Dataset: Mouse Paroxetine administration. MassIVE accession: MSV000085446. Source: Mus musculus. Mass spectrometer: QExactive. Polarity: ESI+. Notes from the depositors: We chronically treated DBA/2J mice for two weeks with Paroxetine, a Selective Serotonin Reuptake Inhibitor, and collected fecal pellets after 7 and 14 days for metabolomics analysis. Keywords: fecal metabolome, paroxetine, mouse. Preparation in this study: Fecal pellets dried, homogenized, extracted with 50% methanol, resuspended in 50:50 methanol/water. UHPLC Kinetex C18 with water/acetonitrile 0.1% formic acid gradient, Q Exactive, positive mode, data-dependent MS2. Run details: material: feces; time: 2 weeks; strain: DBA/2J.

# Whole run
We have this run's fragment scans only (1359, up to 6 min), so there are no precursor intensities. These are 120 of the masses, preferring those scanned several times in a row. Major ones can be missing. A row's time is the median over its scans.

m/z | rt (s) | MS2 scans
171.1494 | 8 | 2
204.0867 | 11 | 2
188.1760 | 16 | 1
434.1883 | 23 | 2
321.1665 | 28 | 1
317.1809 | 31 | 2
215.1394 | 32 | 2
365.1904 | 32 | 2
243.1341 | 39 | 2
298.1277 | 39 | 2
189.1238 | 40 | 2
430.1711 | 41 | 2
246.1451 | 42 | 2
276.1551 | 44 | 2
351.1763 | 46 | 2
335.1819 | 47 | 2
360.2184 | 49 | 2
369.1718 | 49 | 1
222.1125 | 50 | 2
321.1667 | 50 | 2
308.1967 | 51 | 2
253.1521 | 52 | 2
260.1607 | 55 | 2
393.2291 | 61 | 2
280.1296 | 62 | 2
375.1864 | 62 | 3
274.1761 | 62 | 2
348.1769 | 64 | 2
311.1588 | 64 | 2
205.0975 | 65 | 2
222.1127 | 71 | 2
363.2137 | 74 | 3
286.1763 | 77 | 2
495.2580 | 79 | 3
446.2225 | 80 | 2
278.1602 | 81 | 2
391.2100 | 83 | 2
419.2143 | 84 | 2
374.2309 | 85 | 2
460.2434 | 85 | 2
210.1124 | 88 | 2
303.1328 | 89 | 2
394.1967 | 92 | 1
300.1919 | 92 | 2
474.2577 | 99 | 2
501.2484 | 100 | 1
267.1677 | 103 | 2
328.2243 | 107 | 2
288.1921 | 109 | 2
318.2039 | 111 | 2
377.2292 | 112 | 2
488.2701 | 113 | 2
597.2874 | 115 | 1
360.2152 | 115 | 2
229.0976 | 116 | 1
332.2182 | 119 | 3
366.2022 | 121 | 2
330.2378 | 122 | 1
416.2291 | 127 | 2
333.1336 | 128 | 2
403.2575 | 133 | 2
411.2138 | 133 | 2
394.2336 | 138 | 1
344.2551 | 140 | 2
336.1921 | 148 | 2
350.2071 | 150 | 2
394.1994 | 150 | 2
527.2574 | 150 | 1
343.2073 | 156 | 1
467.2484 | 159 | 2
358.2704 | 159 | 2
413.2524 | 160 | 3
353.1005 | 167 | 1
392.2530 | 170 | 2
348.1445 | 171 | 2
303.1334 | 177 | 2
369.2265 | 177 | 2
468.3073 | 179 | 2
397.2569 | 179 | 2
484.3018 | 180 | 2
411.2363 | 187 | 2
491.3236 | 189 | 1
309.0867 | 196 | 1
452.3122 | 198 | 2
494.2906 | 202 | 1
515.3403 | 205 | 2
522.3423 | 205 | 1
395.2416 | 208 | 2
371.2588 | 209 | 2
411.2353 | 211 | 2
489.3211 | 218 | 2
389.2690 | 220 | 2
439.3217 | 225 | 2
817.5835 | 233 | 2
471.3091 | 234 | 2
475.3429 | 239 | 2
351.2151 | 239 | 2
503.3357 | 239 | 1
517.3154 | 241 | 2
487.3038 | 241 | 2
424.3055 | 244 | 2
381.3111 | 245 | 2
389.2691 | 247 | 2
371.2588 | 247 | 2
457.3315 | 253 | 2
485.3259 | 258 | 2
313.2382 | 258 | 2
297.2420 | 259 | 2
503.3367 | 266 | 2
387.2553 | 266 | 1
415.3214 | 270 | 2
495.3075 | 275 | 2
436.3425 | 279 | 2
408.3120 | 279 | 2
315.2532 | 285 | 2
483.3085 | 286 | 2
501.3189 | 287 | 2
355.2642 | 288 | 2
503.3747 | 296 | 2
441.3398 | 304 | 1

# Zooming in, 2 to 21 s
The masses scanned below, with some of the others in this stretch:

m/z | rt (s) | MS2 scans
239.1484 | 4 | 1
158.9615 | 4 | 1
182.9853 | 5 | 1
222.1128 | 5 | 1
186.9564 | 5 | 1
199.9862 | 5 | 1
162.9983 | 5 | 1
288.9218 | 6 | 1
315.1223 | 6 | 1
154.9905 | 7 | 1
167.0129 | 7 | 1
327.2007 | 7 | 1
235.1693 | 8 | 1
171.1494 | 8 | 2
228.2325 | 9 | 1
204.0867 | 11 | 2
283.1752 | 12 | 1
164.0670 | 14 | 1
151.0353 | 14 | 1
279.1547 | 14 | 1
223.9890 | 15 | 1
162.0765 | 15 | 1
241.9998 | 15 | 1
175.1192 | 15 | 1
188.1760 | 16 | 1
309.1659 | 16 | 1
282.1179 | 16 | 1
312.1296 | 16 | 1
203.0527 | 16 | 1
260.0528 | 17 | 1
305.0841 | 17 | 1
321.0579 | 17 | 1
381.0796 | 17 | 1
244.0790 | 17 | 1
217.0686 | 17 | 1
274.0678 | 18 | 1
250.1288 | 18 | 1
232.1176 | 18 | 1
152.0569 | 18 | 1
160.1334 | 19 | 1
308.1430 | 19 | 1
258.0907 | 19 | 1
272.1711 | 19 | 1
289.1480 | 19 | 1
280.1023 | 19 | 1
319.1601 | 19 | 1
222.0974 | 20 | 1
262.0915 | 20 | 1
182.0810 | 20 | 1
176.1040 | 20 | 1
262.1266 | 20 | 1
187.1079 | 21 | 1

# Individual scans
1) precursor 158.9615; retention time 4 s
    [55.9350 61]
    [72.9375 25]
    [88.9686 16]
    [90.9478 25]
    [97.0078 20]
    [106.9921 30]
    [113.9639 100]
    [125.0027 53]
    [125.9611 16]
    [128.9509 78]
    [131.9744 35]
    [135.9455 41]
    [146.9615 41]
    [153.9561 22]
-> Likely salt cluster ion.

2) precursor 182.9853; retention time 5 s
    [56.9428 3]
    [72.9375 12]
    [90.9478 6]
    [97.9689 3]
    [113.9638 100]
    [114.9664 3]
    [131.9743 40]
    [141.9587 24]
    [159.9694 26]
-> Likely inorganic or metal-containing ion.

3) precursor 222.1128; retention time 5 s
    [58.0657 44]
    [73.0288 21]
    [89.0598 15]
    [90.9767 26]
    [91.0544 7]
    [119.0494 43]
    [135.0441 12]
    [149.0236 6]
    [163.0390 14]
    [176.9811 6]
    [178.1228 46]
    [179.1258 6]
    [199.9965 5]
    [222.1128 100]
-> Best ion formula, uncertain: C12H16NO3+.
Fragment ions: 58.0657 = C3H8N+ | 73.0288 = C3H5O2+ | 91.0544 = C7H7+ | 119.0494 = C8H7O+ | 135.0441 = C8H7O2+ (loss of C4H9NO) | 149.0236 = C8H5O3+ (loss of C4H11N) | 163.0390 = C9H7O3+ (loss of C3H9N) | 178.1228 = C11H16NO+ (loss of CO2) | 222.1128 = C12H16NO3+ (precursor)

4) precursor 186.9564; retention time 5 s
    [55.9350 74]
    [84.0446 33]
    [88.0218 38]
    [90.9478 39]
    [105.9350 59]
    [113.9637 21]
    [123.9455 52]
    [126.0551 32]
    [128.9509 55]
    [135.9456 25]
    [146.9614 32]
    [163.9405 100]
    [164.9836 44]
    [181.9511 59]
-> Likely inorganic or metal-containing ion.

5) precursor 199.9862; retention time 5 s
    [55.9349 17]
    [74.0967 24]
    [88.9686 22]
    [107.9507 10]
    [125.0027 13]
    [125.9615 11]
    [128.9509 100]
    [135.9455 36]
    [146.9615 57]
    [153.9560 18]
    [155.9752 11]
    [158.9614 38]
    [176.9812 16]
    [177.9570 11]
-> Likely inorganic or metal-containing ion.

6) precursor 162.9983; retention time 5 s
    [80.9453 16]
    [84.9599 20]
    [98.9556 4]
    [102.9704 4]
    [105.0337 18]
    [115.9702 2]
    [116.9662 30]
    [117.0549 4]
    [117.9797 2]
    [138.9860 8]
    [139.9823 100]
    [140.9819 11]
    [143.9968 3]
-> Likely inorganic or metal-containing ion.

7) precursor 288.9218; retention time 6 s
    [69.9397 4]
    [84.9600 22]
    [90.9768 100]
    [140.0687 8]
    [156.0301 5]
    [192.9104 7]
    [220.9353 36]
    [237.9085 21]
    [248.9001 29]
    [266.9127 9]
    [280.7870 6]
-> Likely inorganic or metal-containing ion.

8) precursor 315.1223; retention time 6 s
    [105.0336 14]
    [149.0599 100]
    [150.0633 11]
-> [M+H]+ of C18H18O5; probably Diethylene glycol dibenzoate, O=C(OCCOCCOC(=O)c1ccccc1)c1ccccc1 or a near isomer.
Fragment ions: 105.0336 = C7H5O+ | 149.0599 = C9H9O2+
Ranked candidates for C18H18O5 [M+H]+: Diethylene glycol dibenzoate, O=C(OCCOCCOC(=O)c1ccccc1)c1ccccc1, p=0.42 | other, p=0.58

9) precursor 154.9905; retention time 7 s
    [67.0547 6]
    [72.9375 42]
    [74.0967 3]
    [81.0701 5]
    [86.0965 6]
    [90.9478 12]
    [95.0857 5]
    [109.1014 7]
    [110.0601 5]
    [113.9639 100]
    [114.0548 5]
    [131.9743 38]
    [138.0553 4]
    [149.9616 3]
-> Likely inorganic or metal-containing ion.

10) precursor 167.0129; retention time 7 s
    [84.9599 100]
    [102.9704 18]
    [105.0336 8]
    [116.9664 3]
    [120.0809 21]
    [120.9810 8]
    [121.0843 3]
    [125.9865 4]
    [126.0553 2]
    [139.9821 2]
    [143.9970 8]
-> Likely calcium adduct ion: CaC5H7N2O2+.

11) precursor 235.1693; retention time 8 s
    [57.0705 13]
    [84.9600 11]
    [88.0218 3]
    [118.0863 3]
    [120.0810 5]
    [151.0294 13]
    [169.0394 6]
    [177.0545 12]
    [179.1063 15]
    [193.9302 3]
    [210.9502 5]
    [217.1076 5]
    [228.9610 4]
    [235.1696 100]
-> Mass differences fit C4H8 to 179.1063. Small ions: 57.0705 C4H9+. No confident formula. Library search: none.

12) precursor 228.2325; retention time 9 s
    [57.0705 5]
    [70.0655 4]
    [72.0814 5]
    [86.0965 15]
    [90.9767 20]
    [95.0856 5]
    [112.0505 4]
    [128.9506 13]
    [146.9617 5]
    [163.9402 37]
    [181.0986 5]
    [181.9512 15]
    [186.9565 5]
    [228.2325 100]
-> Likely inorganic or metal-containing ion.

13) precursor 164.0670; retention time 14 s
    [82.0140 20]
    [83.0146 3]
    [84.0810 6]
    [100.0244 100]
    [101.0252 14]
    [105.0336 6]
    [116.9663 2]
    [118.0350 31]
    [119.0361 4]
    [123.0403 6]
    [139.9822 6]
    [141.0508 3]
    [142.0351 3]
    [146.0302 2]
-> Likely magnesium adduct ion: MgC6H10N3O+.

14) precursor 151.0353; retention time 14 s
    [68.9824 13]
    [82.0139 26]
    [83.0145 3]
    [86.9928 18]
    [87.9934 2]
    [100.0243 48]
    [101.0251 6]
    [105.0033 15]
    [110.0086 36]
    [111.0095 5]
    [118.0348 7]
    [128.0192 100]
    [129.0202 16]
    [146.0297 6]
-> Likely magnesium adduct ion: MgC5H7N2O2+.

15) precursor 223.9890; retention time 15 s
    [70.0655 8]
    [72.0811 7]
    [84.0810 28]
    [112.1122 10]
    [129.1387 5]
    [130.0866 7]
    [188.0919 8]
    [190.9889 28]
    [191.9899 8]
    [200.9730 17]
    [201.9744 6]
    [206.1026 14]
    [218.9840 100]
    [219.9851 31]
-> Likely metal adduct ion.

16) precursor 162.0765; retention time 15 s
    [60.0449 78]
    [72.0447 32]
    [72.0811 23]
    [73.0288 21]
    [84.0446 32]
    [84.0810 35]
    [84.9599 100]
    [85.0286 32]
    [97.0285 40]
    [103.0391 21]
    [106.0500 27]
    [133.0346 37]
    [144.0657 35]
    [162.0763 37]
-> The ion is C6H12NO4+.
Fragment ions: 60.0449 = C2H6NO+ | 72.0447 = C3H6NO+ (loss of C3H6O3) | 72.0811 = C4H10N+ (loss of C2H2O4) | 73.0288 = C3H5O2+ (loss of C3H7NO2) | 84.0446 = C4H6NO+ (loss of C2H6O3) | 84.0810 = C5H10N+ (loss of CH2O4) | 85.0286 = C4H5O2+ (loss of C2H7NO2) | 97.0285 = C5H5O2+ | 103.0391 = C4H7O3+ (loss of C2H5NO) | 106.0500 = C3H8NO3+ (loss of C3H4O) | 144.0657 = C6H10NO3+ (loss of H2O) | 162.0763 = C6H12NO4+ (precursor)

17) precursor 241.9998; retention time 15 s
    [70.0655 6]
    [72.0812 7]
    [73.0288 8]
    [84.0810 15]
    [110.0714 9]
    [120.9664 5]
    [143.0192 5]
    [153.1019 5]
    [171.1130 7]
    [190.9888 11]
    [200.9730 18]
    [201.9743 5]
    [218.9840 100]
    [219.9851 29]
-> Likely inorganic or metal-containing ion.

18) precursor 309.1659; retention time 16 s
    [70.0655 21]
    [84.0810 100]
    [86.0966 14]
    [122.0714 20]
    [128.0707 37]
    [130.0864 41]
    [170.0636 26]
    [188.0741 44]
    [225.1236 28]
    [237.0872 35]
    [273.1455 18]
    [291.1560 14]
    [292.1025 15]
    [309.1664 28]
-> Likely fructosyl-lysine, NC(CCCCNCC(=O)C(O)C(O)C(O)CO)C(=O)O (C12H24N2O7, [M+H]+). This scan alone may not settle the call.
Fragment ions: 70.0655 = C4H8N+ | 84.0810 = C5H10N+ | 86.0966 = C5H12N+ | 128.0707 = C6H10NO2+ | 130.0864 = C6H12NO2+ (piece *CCCCC(N)C(=O)O) | 225.1236 = C11H17N2O3+ | 273.1455 = C12H21N2O5+ (loss of 2 H2O) | 291.1560 = C12H23N2O6+ (loss of H2O) | 309.1664 = C12H25N2O7+ (precursor)
Ranked candidates for C12H24N2O7 [M+H]+: fructosyl-lysine, NC(CCCCNCC(=O)C(O)C(O)C(O)CO)C(=O)O, p=0.75 | other, p=0.25

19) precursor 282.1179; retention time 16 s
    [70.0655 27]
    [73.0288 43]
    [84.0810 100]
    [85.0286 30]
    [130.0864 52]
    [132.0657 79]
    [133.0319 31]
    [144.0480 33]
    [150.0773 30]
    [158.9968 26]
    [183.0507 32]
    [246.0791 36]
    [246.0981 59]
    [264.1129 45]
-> Best ion formula, uncertain: C10H20NO8+.
Fragment ions: 70.0655 = C4H8N+ | 73.0288 = C3H5O2+ | 84.0810 = C5H10N+ | 85.0286 = C4H5O2+ | 130.0864 = C6H12NO2+ | 132.0657 = C5H10NO3+ | 150.0773 = C5H12NO4+ | 183.0507 = C5H11O7+ (loss of C5H9NO) | 246.0981 = C10H16NO6+ (loss of 2 H2O)

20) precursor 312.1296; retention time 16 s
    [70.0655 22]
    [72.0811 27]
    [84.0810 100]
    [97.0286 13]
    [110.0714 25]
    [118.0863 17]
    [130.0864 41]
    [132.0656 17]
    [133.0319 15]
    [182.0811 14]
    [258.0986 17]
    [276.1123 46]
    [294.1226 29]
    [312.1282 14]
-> Mass differences fit 3 H2O to 258.0986, C6H12O6 to 132.0656. Small ions: 132.0656 C5H10NO3+, 118.0863 C5H12NO2+, 84.0810 C5H10N+, 72.0811 C4H10N+, 70.0655 C4H8N+. No confident formula. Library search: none.

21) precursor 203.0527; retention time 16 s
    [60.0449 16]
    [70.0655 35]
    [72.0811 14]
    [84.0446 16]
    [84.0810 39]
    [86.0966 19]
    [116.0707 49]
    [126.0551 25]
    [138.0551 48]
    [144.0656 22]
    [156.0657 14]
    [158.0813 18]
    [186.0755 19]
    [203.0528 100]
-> Small ions: 84.0446 C4H6NO+, 60.0449 C2H6NO+. No confident formula. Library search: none.

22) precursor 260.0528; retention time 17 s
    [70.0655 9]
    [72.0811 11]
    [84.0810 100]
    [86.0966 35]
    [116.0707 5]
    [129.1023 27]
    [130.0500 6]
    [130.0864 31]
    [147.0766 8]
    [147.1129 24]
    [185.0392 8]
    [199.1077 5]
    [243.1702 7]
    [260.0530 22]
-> C8H15KNO6+; most likely C8H15NO6 as [M+K]+. No structure assigned. Another ion of the same compound would help confirm this.
Fragment ions: 70.0655 = C4H8N+ | 72.0811 = C4H10N+ | 84.0810 = C5H10N+ | 86.0966 = C5H12N+ | 116.0707 = C5H10NO2+ | 130.0500 = C5H8NO3+ | 130.0864 = C6H12NO2+ | 260.0530 = C8H15KNO6+ (precursor)

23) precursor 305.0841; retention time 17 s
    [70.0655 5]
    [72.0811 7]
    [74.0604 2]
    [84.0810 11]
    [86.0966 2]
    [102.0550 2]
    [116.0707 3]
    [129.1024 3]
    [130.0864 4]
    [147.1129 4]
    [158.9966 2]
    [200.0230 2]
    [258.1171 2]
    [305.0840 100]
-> Small ions: 116.0707 C5H10NO2+, 102.0550 C4H8NO2+, 86.0966 C5H12N+, 84.0810 C5H10N+, 74.0604 C3H8NO+, 72.0811 C4H10N+, 70.0655 C4H8N+. No confident formula. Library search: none.

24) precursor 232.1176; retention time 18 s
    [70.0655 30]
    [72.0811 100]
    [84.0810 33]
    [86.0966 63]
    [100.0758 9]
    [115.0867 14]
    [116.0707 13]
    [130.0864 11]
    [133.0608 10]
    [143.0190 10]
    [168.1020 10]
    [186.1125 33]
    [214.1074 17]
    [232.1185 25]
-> The ion is C10H18NO5+.
Fragment ions: 70.0655 = C4H8N+ | 72.0811 = C4H10N+ | 84.0810 = C5H10N+ | 86.0966 = C5H12N+ | 100.0758 = C5H10NO+ | 116.0707 = C5H10NO2+ | 130.0864 = C6H12NO2+ | 168.1020 = C9H14NO2+ (loss of CH2O2 + H2O) | 186.1125 = C9H16NO3+ (loss of CH2O2) | 214.1074 = C10H16NO4+ (loss of H2O) | 232.1185 = C10H18NO5+ (precursor)

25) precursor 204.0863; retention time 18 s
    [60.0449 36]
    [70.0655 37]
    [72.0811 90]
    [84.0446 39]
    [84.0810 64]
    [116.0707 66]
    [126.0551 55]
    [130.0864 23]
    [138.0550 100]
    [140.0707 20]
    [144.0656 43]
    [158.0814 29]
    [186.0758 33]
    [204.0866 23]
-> The ion is C8H14NO5+.
Fragment ions: 60.0449 = C2H6NO+ | 70.0655 = C4H8N+ | 72.0811 = C4H10N+ | 84.0446 = C4H6NO+ | 84.0810 = C5H10N+ | 116.0707 = C5H10NO2+ (loss of C3H4O3) | 126.0551 = C6H8NO2+ (loss of C2H6O3) | 130.0864 = C6H12NO2+ (loss of C2H2O3) | 138.0550 = C7H8NO2+ | 140.0707 = C7H10NO2+ (loss of CH2O2 + H2O) | 144.0656 = C6H10NO3+ (loss of C2H4O2) | 158.0814 = C7H12NO3+ (loss of CH2O2) | 186.0758 = C8H12NO4+ (loss of H2O) | 204.0866 = C8H14NO5+ (precursor)

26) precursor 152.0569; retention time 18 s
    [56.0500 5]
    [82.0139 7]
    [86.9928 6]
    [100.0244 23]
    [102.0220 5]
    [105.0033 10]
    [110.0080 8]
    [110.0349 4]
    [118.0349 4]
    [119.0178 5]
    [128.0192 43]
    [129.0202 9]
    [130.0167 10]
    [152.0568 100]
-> The ion is C5H6N5O+.

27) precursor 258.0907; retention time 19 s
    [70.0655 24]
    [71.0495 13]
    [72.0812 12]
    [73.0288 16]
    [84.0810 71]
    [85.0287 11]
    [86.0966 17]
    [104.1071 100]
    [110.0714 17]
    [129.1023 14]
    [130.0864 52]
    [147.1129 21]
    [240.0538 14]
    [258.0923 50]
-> Tentative formulas, best first: C10H16N3O3S+, score 0.60. Top candidate: [M+H]+ of C10H15N3O3S. Assuming C10H16N3O3S+: peaks explained: 130.0864 C6H12NO2+, 110.0714 C5H8N3+, 86.0966 C5H12N+, 85.0287 C4H5O2+, 84.0810 C5H10N+, 73.0288 C3H5O2+, 72.0812 C4H10N+, 71.0495 C4H7O+, 70.0655 C4H8N+. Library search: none.

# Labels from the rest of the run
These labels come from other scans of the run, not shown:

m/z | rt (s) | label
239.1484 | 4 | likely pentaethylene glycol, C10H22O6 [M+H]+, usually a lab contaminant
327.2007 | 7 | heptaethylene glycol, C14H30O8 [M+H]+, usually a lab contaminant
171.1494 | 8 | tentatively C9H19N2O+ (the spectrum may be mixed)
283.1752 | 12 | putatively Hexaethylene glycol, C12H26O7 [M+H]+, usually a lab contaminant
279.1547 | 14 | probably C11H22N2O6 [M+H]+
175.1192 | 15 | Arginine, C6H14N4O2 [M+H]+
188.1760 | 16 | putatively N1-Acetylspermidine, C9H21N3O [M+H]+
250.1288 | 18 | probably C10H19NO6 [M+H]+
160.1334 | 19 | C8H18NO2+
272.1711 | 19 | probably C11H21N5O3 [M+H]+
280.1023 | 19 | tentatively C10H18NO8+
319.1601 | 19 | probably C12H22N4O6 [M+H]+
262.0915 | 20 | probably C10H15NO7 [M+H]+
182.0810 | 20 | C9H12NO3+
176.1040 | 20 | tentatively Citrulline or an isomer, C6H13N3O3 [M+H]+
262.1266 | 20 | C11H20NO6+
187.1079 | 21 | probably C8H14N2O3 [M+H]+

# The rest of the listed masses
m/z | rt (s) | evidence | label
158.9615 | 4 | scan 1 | probably a salt cluster ion
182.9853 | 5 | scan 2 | probably an inorganic or metal-containing ion
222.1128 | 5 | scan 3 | tentatively C12H16NO3+
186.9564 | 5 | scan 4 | probably an inorganic or metal-containing ion
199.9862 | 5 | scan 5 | probably an inorganic or metal-containing ion
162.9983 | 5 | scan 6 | probably an inorganic or metal-containing ion
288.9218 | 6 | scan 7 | probably an inorganic or metal-containing ion
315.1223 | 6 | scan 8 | likely Diethylene glycol dibenzoate or an isomer, C18H18O5 [M+H]+, usually a lab contaminant
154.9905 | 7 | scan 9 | probably an inorganic or metal-containing ion
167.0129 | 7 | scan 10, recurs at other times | probably a calcium adduct ion (perhaps background, or a peak's tail)
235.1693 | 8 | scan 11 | unknown
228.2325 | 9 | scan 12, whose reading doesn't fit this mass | unknown
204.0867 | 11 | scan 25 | C8H14NO5+
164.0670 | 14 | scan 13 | probably a magnesium adduct ion
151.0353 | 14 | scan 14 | probably a magnesium adduct ion
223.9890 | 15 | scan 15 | probably a metal adduct ion
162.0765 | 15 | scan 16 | C6H12NO4+
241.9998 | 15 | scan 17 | probably an inorganic or metal-containing ion
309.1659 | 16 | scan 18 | likely fructosyl-lysine, C12H24N2O7 [M+H]+
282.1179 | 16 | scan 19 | tentatively C10H20NO8+
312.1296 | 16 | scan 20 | unknown
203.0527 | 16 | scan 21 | unknown
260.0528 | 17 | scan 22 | probably C8H15NO6 [M+K]+
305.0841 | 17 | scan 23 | unknown
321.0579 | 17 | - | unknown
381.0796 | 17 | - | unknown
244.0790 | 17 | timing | probably [M+Na]+ of the molecule that gives 260.0528 (C8H15NO6)
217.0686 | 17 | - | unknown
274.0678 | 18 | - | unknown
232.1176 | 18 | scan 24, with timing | probably [M+H-H2O]+ of the molecule that gives 250.1288 (C10H19NO6)
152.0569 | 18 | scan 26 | probably C5H6N5O+
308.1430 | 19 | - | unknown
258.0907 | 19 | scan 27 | unknown
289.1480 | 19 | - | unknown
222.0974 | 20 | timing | probably [M+H]+ of the molecule that gives 260.0528 (C8H15NO6)

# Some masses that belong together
- At 17 s, 3 masses probably come from one molecule, C8H15NO6: 260.0528 [M+K]+, 222.0974 [M+H]+ and 244.0790 [M+Na]+.
- At 18 s, 2 masses probably come from one molecule, C10H19NO6: 250.1288 [M+H]+ and 232.1176 [M+H-H2O]+.